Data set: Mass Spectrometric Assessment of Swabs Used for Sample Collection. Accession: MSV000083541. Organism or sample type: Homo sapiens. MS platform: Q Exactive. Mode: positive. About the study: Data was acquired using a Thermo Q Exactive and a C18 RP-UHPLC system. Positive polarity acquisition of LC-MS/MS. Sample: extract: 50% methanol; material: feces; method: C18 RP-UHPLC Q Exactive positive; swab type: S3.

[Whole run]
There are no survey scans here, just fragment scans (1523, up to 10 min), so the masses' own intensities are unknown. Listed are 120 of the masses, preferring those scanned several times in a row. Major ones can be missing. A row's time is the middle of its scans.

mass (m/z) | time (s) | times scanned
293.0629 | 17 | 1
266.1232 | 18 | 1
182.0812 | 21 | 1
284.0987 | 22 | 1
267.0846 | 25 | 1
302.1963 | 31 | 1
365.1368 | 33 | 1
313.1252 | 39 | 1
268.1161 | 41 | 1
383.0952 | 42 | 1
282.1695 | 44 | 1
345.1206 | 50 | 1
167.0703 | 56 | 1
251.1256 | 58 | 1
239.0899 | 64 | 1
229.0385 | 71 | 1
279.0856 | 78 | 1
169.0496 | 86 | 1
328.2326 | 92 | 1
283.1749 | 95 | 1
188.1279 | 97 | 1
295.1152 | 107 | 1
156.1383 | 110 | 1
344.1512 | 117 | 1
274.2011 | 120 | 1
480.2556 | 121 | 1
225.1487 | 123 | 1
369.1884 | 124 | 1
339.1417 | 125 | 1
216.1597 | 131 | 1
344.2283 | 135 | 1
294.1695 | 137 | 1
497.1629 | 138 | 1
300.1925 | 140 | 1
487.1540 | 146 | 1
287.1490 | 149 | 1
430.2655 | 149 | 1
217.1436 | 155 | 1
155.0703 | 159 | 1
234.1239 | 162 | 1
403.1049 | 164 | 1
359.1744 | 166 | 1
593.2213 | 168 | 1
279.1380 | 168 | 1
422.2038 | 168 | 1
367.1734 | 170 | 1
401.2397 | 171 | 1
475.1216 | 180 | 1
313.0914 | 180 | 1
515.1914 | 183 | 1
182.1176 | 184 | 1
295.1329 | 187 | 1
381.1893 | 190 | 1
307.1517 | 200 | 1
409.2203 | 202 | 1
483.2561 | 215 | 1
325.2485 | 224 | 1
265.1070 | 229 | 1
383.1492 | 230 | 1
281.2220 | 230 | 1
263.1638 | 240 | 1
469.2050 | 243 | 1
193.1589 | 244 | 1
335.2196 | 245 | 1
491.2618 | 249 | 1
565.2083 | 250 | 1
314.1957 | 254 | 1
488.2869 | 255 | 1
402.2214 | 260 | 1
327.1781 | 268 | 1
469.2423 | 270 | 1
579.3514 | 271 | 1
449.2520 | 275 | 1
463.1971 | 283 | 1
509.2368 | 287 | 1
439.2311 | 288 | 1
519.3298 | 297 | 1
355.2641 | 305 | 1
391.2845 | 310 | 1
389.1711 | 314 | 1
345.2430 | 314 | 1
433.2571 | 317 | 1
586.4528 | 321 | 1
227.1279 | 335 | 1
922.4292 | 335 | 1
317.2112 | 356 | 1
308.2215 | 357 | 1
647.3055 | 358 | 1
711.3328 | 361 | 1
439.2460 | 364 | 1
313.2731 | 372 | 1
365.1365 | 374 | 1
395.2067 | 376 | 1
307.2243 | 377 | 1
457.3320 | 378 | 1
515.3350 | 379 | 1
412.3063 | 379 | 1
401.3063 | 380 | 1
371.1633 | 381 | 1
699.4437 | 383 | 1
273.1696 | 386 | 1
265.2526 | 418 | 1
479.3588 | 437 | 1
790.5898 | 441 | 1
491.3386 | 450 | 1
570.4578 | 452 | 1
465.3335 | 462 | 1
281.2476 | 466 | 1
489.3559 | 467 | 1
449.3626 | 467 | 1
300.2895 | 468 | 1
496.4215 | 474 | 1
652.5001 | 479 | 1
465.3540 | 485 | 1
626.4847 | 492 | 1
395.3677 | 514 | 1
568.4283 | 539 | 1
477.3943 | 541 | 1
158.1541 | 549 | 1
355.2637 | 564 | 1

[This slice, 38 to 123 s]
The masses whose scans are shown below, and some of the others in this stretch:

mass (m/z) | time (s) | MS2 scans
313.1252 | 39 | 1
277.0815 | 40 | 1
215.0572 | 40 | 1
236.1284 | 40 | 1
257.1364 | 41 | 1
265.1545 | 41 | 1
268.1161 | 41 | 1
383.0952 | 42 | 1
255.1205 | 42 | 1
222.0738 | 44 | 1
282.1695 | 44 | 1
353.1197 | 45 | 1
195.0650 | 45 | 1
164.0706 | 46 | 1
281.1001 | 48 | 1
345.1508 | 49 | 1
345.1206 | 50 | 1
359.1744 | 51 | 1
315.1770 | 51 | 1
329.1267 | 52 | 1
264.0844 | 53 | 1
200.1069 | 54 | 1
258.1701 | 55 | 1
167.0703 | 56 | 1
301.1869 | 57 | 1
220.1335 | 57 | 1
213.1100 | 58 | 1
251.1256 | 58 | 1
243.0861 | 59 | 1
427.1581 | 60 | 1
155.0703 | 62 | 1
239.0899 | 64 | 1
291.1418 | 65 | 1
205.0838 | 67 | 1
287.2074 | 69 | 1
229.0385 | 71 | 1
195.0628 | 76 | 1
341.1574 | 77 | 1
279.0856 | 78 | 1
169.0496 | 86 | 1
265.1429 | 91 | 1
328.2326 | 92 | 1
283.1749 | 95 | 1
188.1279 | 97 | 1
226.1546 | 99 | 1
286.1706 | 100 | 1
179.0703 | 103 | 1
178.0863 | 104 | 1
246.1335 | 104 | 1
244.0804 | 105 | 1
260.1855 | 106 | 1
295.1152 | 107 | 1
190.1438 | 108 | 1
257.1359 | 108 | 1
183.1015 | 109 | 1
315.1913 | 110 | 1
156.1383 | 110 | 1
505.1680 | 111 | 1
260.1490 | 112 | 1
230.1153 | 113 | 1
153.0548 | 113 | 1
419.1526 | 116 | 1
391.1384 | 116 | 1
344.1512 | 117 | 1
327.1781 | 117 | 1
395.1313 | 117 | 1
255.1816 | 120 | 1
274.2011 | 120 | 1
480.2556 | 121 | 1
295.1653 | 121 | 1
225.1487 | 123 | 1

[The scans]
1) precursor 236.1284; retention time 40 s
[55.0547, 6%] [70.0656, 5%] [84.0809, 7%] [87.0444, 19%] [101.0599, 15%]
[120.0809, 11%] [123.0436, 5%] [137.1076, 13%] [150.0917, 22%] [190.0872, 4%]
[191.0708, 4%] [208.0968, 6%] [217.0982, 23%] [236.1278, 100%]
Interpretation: Best ion formula, uncertain: C13H18NO3+.
Peak assignments:
  55.0547 C4H7+
  70.0656 C4H8N+
  84.0809 C5H10N+
  87.0444 C4H7O2+
  101.0599 C5H9O2+
  120.0809 C8H10N+
  123.0436 C7H7O2+
  150.0917 C9H12NO+ loss of C4H6O2
  190.0872 C11H12NO2+ loss of C2H6O
  191.0708 C11H11O3+ loss of C2H7N
  208.0968 C11H14NO3+ loss of C2H4
  236.1278 C13H18NO3+ (precursor)

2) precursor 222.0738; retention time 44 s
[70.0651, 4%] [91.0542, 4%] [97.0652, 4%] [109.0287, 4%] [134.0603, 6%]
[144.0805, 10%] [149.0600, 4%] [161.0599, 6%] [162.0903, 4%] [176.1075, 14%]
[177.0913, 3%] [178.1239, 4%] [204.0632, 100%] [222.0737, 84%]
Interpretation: Likely formula C9H13NO4 ([M+Na]+, ion C9H13NNaO4+). This ion alone may not settle the call.
Peak assignments:
  109.0287 C6H5O2+
  134.0603 C8H8NO+
  204.0632 C9H11NNaO3+ loss of H2O
  222.0737 C9H13NNaO4+ (precursor)

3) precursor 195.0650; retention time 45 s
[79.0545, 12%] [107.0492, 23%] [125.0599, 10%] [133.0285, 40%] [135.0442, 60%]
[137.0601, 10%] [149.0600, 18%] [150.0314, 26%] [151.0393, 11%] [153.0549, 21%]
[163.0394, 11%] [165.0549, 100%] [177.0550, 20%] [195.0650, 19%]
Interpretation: Composition C10H11O4+; not identified further.
Peak assignments:
  79.0545 C6H7+
  107.0492 C7H7O+ loss of C3H4O3
  125.0599 C7H9O2+ loss of C3H2O2
  133.0285 C8H5O2+ loss of C2H6O2
  135.0442 C8H7O2+ loss of C2H4O2
  137.0601 C8H9O2+ loss of C2H2O2
  149.0600 C9H9O2+ loss of CH2O2
  150.0314 C8H6O3+•
  151.0393 C8H7O3+ loss of C2H4O
  153.0549 C8H9O3+ loss of C2H2O
  163.0394 C9H7O3+ loss of CH4O
  165.0549 C9H9O3+ loss of CH2O
  177.0550 C10H9O3+ loss of H2O
  195.0650 C10H11O4+ (precursor)

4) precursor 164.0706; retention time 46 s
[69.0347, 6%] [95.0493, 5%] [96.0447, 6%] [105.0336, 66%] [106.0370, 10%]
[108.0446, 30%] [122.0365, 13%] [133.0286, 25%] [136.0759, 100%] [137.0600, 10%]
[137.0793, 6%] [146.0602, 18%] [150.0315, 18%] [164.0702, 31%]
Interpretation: Composition C9H10NO2+; not identified further.
Structure candidates for C9H11NO3 [M+H-H2O]+, most likely first:
  4-(2-methylidene-5-oxopyrrol-1-yl)butanoic acid, C=C1C=CC(=O)N1CCCC(=O)O (0.18)
  4-(2-Formyl-1H-pyrrol-1-yl)butanoic acid, O=Cc1cccn1CCCC(=O)O (0.04)
  not listed (0.78)
Peak assignments:
  95.0493 C6H7O+ loss of C3H3NO
  96.0447 C5H6NO+ loss of C4H4O
  105.0336 C7H5O+ loss of C2H5NO
  108.0446 C6H6NO+ loss of C3H4O
  122.0365 C7H6O2+•
  133.0286 C8H5O2+ loss of CH5N
  136.0759 C8H10NO+ loss of CO
  137.0600 C8H9O2+ loss of HCN
  146.0602 C9H8NO+ loss of H2O
  164.0702 C9H10NO2+ (precursor)

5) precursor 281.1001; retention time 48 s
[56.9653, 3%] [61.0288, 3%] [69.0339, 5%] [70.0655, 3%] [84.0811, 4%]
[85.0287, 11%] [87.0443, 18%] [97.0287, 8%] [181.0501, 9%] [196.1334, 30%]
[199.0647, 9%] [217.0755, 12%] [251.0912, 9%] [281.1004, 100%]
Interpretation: Small ions: 97.0287 C5H5O2+, 87.0443 C4H7O2+, 85.0287 C4H5O2+, 84.0811 C5H10N+, 70.0655 C4H8N+, 69.0339 C4H5O+, 61.0288 C2H5O2+.

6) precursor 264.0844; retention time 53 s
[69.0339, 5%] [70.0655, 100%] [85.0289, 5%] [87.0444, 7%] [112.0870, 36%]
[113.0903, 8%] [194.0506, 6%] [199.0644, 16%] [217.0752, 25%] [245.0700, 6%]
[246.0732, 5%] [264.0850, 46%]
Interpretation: Small ions: 112.0870 C5H10N3+, 87.0444 C4H7O2+, 70.0655 C4H8N+, 69.0339 C4H5O+.

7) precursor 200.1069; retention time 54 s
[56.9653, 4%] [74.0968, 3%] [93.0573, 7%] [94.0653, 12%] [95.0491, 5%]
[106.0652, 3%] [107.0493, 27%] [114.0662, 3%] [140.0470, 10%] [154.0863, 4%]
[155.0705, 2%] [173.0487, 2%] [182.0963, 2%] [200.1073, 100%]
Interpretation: Likely formula C13H13NO ([M+H]+, ion C13H14NO+).
Peak assignments:
  93.0573 C6H7N+•
  94.0653 C6H8N+
  95.0491 C6H7O+
  106.0652 C7H8N+ loss of C6H6O
  107.0493 C7H7O+ loss of C6H7N
  182.0963 C13H12N+ loss of H2O
  200.1073 C13H14NO+ (precursor)

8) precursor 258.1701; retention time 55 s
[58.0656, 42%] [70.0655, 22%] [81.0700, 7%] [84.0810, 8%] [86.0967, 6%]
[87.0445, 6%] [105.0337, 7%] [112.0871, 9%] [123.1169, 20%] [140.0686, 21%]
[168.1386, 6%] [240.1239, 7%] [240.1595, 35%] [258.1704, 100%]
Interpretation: Likely formula C13H23NO4 ([M+H]+, ion C13H24NO4+).
Structure candidates for C13H23NO4 [M+H]+, most likely first:
  4-oxo-4-(2,2,6,6-tetramethylpiperidin-4-yl)oxybutanoic acid, CC1(C)CC(OC(=O)CCC(=O)O)CC(C)(C)N1 (0.48)
  CC1(C)CC(OC(=O)CCC=O)CC(C)(C)N1O (0.05)
  COC(=O)CC(=O)OC1CC(C)(C)NC(C)(C)C1 (0.05)
  CN1C(C)(C)CCC(OC(=O)CC(=O)O)C1(C)C (0.03)
  not listed (0.39)
Peak assignments:
  58.0656 C3H8N+
  70.0655 C4H8N+
  81.0700 C6H9+
  84.0810 C5H10N+
  86.0967 C5H12N+
  87.0445 C4H7O2+
  105.0337 C7H5O+
  123.1169 C9H15+
  168.1386 C10H18NO+ loss of C3H6O3
  240.1595 C13H22NO3+ loss of H2O
  258.1704 C13H24NO4+ (precursor)

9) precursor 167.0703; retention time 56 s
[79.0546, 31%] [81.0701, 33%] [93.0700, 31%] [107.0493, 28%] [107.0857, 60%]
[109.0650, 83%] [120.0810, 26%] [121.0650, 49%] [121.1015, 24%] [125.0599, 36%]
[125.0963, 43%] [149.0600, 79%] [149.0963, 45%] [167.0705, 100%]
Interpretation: Level 4: C9H11O3+.
Peak assignments:
  79.0546 C6H7+ loss of C3H4O3
  81.0701 C6H9+ loss of C3H2O3
  93.0700 C7H9+ loss of C2H2O3
  107.0493 C7H7O+ loss of C2H4O2
  109.0650 C7H9O+ loss of C2H2O2
  121.0650 C8H9O+ loss of CH2O2
  125.0599 C7H9O2+ loss of C2H2O
  149.0600 C9H9O2+ loss of H2O
  167.0705 C9H11O3+ (precursor)

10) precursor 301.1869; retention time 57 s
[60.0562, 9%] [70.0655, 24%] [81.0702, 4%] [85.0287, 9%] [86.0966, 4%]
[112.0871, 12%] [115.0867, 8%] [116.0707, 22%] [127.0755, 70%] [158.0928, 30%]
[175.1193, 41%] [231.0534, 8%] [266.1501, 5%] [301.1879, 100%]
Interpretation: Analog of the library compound (CCCC=CC(=O)NC(CCCNC(=N)N)C(=O)O); mass difference +30.0106, +CH2O. So [M+H]+ of C13H24N4O4. The link is tentative.
Peak assignments:
  70.0655 C4H8N+
  86.0966 C5H12N+
  112.0871 C5H10N3+
  115.0867 C5H11N2O+
  116.0707 C5H10NO2+
  127.0755 C7H11O2+
  158.0928 C6H12N3O2+
  175.1193 C6H15N4O2+
  301.1879 C13H25N4O4+ (precursor)

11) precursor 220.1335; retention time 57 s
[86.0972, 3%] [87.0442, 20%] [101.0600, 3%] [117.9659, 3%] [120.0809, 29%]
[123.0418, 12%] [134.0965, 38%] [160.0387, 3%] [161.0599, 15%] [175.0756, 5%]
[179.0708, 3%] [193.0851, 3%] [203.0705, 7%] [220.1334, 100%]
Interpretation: Composition C13H18NO2+; not identified further.
Peak assignments:
  86.0972 C5H12N+
  87.0442 C4H7O2+
  101.0600 C5H9O2+
  120.0809 C8H10N+
  134.0965 C9H12N+ loss of C4H6O2
  161.0599 C10H9O2+ loss of C3H9N
  175.0756 C11H11O2+ loss of C2H7N
  220.1334 C13H18NO2+ (precursor)

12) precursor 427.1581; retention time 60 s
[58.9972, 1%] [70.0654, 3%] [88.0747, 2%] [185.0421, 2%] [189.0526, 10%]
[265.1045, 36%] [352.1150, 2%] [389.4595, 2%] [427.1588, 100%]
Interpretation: Likely formula C18H28O10 ([M+Na]+, ion C18H28NaO10+).
Peak assignments:
  185.0421 C6H10NaO5+
  189.0526 C9H10NaO3+
  265.1045 C12H18NaO5+
  427.1588 C18H28NaO10+ (precursor)

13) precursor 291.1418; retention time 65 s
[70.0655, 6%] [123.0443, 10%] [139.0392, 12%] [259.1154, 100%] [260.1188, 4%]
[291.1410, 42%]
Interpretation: Best ion formula, uncertain: C11H24NaO7+. This ion alone may not settle the call.
Peak assignments:
  123.0443 C7H7O2+
  139.0392 C7H7O3+
  259.1154 C10H20NaO6+ loss of CH4O
  291.1410 C11H24NaO7+ (precursor)

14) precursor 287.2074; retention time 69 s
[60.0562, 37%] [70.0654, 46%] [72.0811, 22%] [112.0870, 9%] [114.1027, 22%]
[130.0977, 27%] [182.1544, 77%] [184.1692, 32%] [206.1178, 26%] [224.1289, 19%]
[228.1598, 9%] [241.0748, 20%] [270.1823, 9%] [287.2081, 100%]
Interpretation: Likely formula C13H26N4O3 ([M+H]+, ion C13H27N4O3+).
Peak assignments:
  70.0654 C4H8N+
  72.0811 C4H10N+
  112.0870 C5H10N3+
  114.1027 C5H12N3+
  130.0977 C5H12N3O+
  182.1544 C11H20NO+
  184.1692 C11H22NO+
  228.1598 C12H22NO3+ loss of CH5N3
  270.1823 C13H24N3O3+ loss of NH3
  287.2081 C13H27N4O3+ (precursor)

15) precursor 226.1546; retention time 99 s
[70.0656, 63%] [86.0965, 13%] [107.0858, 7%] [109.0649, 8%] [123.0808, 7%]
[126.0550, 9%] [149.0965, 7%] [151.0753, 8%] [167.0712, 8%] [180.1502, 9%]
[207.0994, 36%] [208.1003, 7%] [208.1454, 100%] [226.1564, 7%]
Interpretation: Best ion formula, uncertain: C11H20N3O2+.
Peak assignments:
  70.0656 C4H8N+
  86.0965 C5H12N+
  107.0858 C8H11+
  109.0649 C7H9O+
  123.0808 C8H11O+
  126.0550 C6H8NO2+
  149.0965 C10H13O+ loss of CH7N3O
  151.0753 C9H11O2+ loss of C2H9N3
  180.1502 C10H18N3+ loss of CH2O2
  208.1454 C11H18N3O+ loss of H2O
  226.1564 C11H20N3O2+ (precursor)

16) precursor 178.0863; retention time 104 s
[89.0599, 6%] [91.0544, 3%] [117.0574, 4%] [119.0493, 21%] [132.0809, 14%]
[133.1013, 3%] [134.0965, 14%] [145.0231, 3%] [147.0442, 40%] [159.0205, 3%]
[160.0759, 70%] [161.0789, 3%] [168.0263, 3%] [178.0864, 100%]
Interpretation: Likely formula C10H11NO2 ([M+H]+, ion C10H12NO2+).
Structure candidates for C10H11NO2 [M+H]+, most likely first:
  CN1CC23CC1C=CC2=CC(=O)O3 (0.06)
  3-(methylaminomethyl)-3H-2-benzofuran-1-one, CNCC1OC(=O)c2ccccc21 (0.06)
  not listed (0.88)
Peak assignments:
  91.0544 C7H7+ loss of C3H5NO2
  119.0493 C8H7O+ loss of C2H5NO
  132.0809 C9H10N+ loss of CH2O2
  134.0965 C9H12N+ loss of CO2
  147.0442 C9H7O2+ loss of CH5N
  160.0759 C10H10NO+ loss of H2O
  178.0864 C10H12NO2+ (precursor)

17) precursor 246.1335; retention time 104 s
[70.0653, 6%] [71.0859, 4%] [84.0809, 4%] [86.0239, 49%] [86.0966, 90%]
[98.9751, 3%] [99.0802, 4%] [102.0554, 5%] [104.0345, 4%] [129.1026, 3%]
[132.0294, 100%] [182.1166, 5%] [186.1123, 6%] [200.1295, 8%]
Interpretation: Likely formula C11H19NO5 ([M+H]+, ion C11H20NO5+).
Structure candidates for C11H19NO5 [M+H]+, most likely first:
  CCCCCC(=O)CC(NCC(=O)O)C(=O)O (in silico) (0.20)
  not listed (0.80)
Peak assignments:
  70.0653 C4H8N+
  71.0859 C5H11+
  84.0809 C5H10N+
  86.0239 C3H4NO2+
  86.0966 C5H12N+
  99.0802 C6H11O+
  102.0554 C4H8NO2+
  104.0345 C3H6NO3+
  132.0294 C4H6NO4+
  186.1123 C9H16NO3+ loss of C2H4O2

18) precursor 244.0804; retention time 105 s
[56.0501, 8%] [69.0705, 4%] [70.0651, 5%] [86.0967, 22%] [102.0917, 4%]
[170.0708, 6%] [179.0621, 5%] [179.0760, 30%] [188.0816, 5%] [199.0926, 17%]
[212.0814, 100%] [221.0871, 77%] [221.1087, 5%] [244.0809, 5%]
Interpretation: Small ions: 86.0967 C5H12N+, 70.0651 C4H8N+, 56.0501 C3H6N+.

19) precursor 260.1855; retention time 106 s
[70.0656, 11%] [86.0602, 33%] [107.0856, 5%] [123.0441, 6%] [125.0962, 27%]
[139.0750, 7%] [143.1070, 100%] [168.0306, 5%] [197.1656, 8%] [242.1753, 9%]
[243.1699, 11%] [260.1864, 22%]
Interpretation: Composition C13H26NO4+; not identified further.
Peak assignments:
  70.0656 C4H8N+
  86.0602 C4H8NO+
  107.0856 C8H11+
  123.0441 C7H7O2+
  125.0962 C8H13O+
  139.0750 C8H11O2+
  143.1070 C8H15O2+
  242.1753 C13H24NO3+ loss of H2O
  260.1864 C13H26NO4+ (precursor)

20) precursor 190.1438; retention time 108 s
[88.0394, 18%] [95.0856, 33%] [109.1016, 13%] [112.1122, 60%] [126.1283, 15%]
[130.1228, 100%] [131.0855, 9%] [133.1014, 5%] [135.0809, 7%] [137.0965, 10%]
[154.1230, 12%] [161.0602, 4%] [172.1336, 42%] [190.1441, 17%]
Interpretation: Likely formula C9H19NO3 ([M+H]+, ion C9H20NO3+).
Structure candidates for C9H19NO3 [M+H]+, most likely first:
  CCCCCC(O)C(N)CC(=O)O (in silico) (0.19)
  CCCCC(O)CC(N)CC(=O)O (in silico) (0.03)
  not listed (0.78)
Peak assignments:
  88.0394 C3H6NO2+
  95.0856 C7H11+
  109.1016 C8H13+
  112.1122 C7H14N+ loss of C2H6O3
  126.1283 C8H16N+ loss of CH2O2 + H2O
  130.1228 C7H16NO+ loss of C2H4O2
  137.0965 C9H13O+ loss of 2 H2O + NH3
  154.1230 C9H16NO+ loss of 2 H2O
  172.1336 C9H18NO2+ loss of H2O
  190.1441 C9H20NO3+ (precursor)

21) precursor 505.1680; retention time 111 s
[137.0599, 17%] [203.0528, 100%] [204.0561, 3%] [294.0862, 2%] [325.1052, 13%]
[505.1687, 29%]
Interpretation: Neutral formula C23H30O11 ([M+Na]+); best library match Hovetrichoside A, SMILES COc1cc(C(CO)C(OC2OC(CO)C(O)C(O)C2O)c2ccc(O)c(OC)c2)ccc1O. A positional isomer or stereoisomer could give the same spectrum.
Peak assignments:
  137.0599 C8H9O2+
  203.0528 C6H12NaO6+
  325.1052 C17H18NaO5+
  505.1687 C23H30NaO11+ (precursor)

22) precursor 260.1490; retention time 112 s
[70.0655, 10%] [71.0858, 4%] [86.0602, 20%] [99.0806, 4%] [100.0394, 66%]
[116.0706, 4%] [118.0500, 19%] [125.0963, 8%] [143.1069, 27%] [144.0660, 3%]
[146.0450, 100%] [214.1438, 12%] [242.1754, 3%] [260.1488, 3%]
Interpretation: Likely formula C12H21NO5 ([M+H]+, ion C12H22NO5+).
Peak assignments:
  70.0655 C4H8N+
  71.0858 C5H11+
  86.0602 C4H8NO+
  100.0394 C4H6NO2+
  118.0500 C4H8NO3+
  125.0963 C8H13O+
  143.1069 C8H15O2+
  146.0450 C5H8NO4+
  214.1438 C11H20NO3+ loss of CH2O2
  260.1488 C12H22NO5+ (precursor)

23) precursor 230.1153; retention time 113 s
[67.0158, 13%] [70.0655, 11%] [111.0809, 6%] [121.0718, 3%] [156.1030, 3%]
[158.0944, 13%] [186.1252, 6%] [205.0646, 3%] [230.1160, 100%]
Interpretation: Best ion formula, uncertain: C12H17NNaO2+.
Peak assignments:
  67.0158 C2H4NaO+
  70.0655 C4H8N+
  111.0809 C7H11O+
  156.1030 C8H14NO2+ loss of C4H3Na
  158.0944 C9H13NNa+ loss of C3H4O2
  186.1252 C11H17NNa+ loss of CO2
  230.1160 C12H17NNaO2+ (precursor)

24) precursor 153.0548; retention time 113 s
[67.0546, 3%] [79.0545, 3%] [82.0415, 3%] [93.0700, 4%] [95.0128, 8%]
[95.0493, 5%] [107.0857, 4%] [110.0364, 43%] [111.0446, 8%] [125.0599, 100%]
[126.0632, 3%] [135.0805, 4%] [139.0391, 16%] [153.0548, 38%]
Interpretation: Composition C8H9O3+; not identified further.
Peak assignments:
  95.0128 C5H3O2+ loss of C3H6O
  95.0493 C6H7O+ loss of C2H2O2
  110.0364 C6H6O2+•
  111.0446 C6H7O2+ loss of C2H2O
  125.0599 C7H9O2+ loss of CO
  139.0391 C7H7O3+ loss of CH2
  153.0548 C8H9O3+ (precursor)

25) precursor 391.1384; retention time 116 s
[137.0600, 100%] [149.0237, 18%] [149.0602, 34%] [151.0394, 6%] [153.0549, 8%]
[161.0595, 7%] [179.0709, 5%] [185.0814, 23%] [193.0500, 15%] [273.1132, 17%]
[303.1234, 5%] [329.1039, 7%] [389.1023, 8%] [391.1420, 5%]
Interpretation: Best ion formula, uncertain: C20H23O8+.
Peak assignments:
  137.0600 C8H9O2+
  149.0237 C8H5O3+
  149.0602 C9H9O2+
  151.0394 C8H7O3+
  153.0549 C8H9O3+
  161.0595 C10H9O2+
  179.0709 C10H11O3+
  185.0814 C9H13O4+
  193.0500 C10H9O4+
  273.1132 C16H17O4+
  303.1234 C17H19O5+ loss of C3H4O3
  329.1039 C18H17O6+ loss of C2H6O2
  391.1420 C20H23O8+ (precursor)

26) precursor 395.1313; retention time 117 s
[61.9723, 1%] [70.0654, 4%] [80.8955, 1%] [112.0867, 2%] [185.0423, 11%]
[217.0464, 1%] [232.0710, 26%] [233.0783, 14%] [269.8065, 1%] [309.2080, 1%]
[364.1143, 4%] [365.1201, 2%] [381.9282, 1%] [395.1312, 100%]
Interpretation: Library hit: Syringin; C17H24O9; [M+Na]+; COc1cc(C=CCO)cc(OC)c1OC1OC(CO)C(O)C(O)C1O. A positional isomer or stereoisomer could give the same spectrum.
Peak assignments:
  185.0423 C6H10NaO5+
  232.0710 C11H13NaO4+•
  233.0783 C11H14NaO4+
  364.1143 C16H21NaO8+•
  395.1312 C17H24NaO9+ (precursor)

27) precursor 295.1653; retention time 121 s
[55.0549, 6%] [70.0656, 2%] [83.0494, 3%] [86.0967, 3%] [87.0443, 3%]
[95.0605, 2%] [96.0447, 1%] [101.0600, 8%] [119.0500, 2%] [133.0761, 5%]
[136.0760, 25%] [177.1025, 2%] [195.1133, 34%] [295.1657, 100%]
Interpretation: Composition C15H23N2O4+; not identified further.
Peak assignments:
  55.0549 C4H7+
  70.0656 C4H8N+
  83.0494 C5H7O+
  86.0967 C5H12N+
  87.0443 C4H7O2+
  95.0605 C5H7N2+
  101.0600 C5H9O2+
  119.0500 C8H7O+
  133.0761 C8H9N2+
  136.0760 C8H10NO+
  177.1025 C10H13N2O+
  195.1133 C10H15N2O2+
  295.1657 C15H23N2O4+ (precursor)

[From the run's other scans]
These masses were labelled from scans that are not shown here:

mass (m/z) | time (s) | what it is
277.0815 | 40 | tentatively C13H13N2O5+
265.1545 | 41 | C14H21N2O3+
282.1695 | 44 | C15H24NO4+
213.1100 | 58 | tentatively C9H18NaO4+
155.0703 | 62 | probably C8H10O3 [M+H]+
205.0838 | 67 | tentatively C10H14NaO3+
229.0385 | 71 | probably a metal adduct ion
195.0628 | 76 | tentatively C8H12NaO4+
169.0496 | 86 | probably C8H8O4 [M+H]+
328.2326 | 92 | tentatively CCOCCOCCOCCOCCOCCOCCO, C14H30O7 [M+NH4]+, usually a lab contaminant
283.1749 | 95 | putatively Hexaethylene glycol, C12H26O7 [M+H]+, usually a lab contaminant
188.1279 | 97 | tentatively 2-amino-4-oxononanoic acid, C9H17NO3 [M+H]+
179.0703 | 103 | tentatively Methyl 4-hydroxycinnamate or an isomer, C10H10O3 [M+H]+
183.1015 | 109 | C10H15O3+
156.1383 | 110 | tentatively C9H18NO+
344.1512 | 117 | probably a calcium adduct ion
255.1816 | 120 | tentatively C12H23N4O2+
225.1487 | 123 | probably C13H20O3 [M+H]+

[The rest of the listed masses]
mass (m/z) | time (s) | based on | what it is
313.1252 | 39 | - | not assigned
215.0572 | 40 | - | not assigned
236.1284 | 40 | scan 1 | tentatively C13H18NO3+
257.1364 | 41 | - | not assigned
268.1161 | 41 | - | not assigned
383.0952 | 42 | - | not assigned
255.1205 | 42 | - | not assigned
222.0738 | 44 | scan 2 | probably C9H13NO4 [M+Na]+
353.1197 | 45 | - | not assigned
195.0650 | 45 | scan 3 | C10H11O4+
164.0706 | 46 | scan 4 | C9H10NO2+
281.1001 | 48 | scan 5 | not assigned
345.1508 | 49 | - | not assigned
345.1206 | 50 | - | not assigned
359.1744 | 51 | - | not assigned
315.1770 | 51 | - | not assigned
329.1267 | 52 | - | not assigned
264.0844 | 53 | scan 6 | not assigned
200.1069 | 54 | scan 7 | probably C13H13NO [M+H]+
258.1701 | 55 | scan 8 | probably C13H23NO4 [M+H]+
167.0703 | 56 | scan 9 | C9H11O3+
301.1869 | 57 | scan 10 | probably C13H24N4O4 [M+H]+
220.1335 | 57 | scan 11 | C13H18NO2+
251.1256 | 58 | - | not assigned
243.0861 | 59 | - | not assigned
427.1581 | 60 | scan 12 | probably C18H28O10 [M+Na]+
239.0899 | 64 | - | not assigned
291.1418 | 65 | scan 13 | tentatively C11H24NaO7+
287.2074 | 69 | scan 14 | probably C13H26N4O3 [M+H]+
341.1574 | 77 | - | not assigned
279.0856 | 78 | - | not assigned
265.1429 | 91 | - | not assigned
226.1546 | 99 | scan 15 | tentatively C11H20N3O2+
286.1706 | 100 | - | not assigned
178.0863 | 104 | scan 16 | probably C10H11NO2 [M+H]+
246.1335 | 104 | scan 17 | probably C11H19NO5 [M+H]+
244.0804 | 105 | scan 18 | not assigned
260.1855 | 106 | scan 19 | C13H26NO4+
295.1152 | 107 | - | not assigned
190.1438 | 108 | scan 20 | probably C9H19NO3 [M+H]+
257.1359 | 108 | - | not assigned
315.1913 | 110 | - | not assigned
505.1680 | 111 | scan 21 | putatively Hovetrichoside A or an isomer, C23H30O11 [M+Na]+
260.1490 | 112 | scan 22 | probably C12H21NO5 [M+H]+
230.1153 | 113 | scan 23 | tentatively C12H17NNaO2+
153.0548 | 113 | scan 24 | C8H9O3+
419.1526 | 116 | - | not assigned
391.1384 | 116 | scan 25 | tentatively C20H23O8+
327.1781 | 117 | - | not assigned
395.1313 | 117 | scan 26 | putatively Syringin or an isomer, C17H24O9 [M+Na]+
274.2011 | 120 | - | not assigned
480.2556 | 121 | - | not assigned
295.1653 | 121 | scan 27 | C15H23N2O4+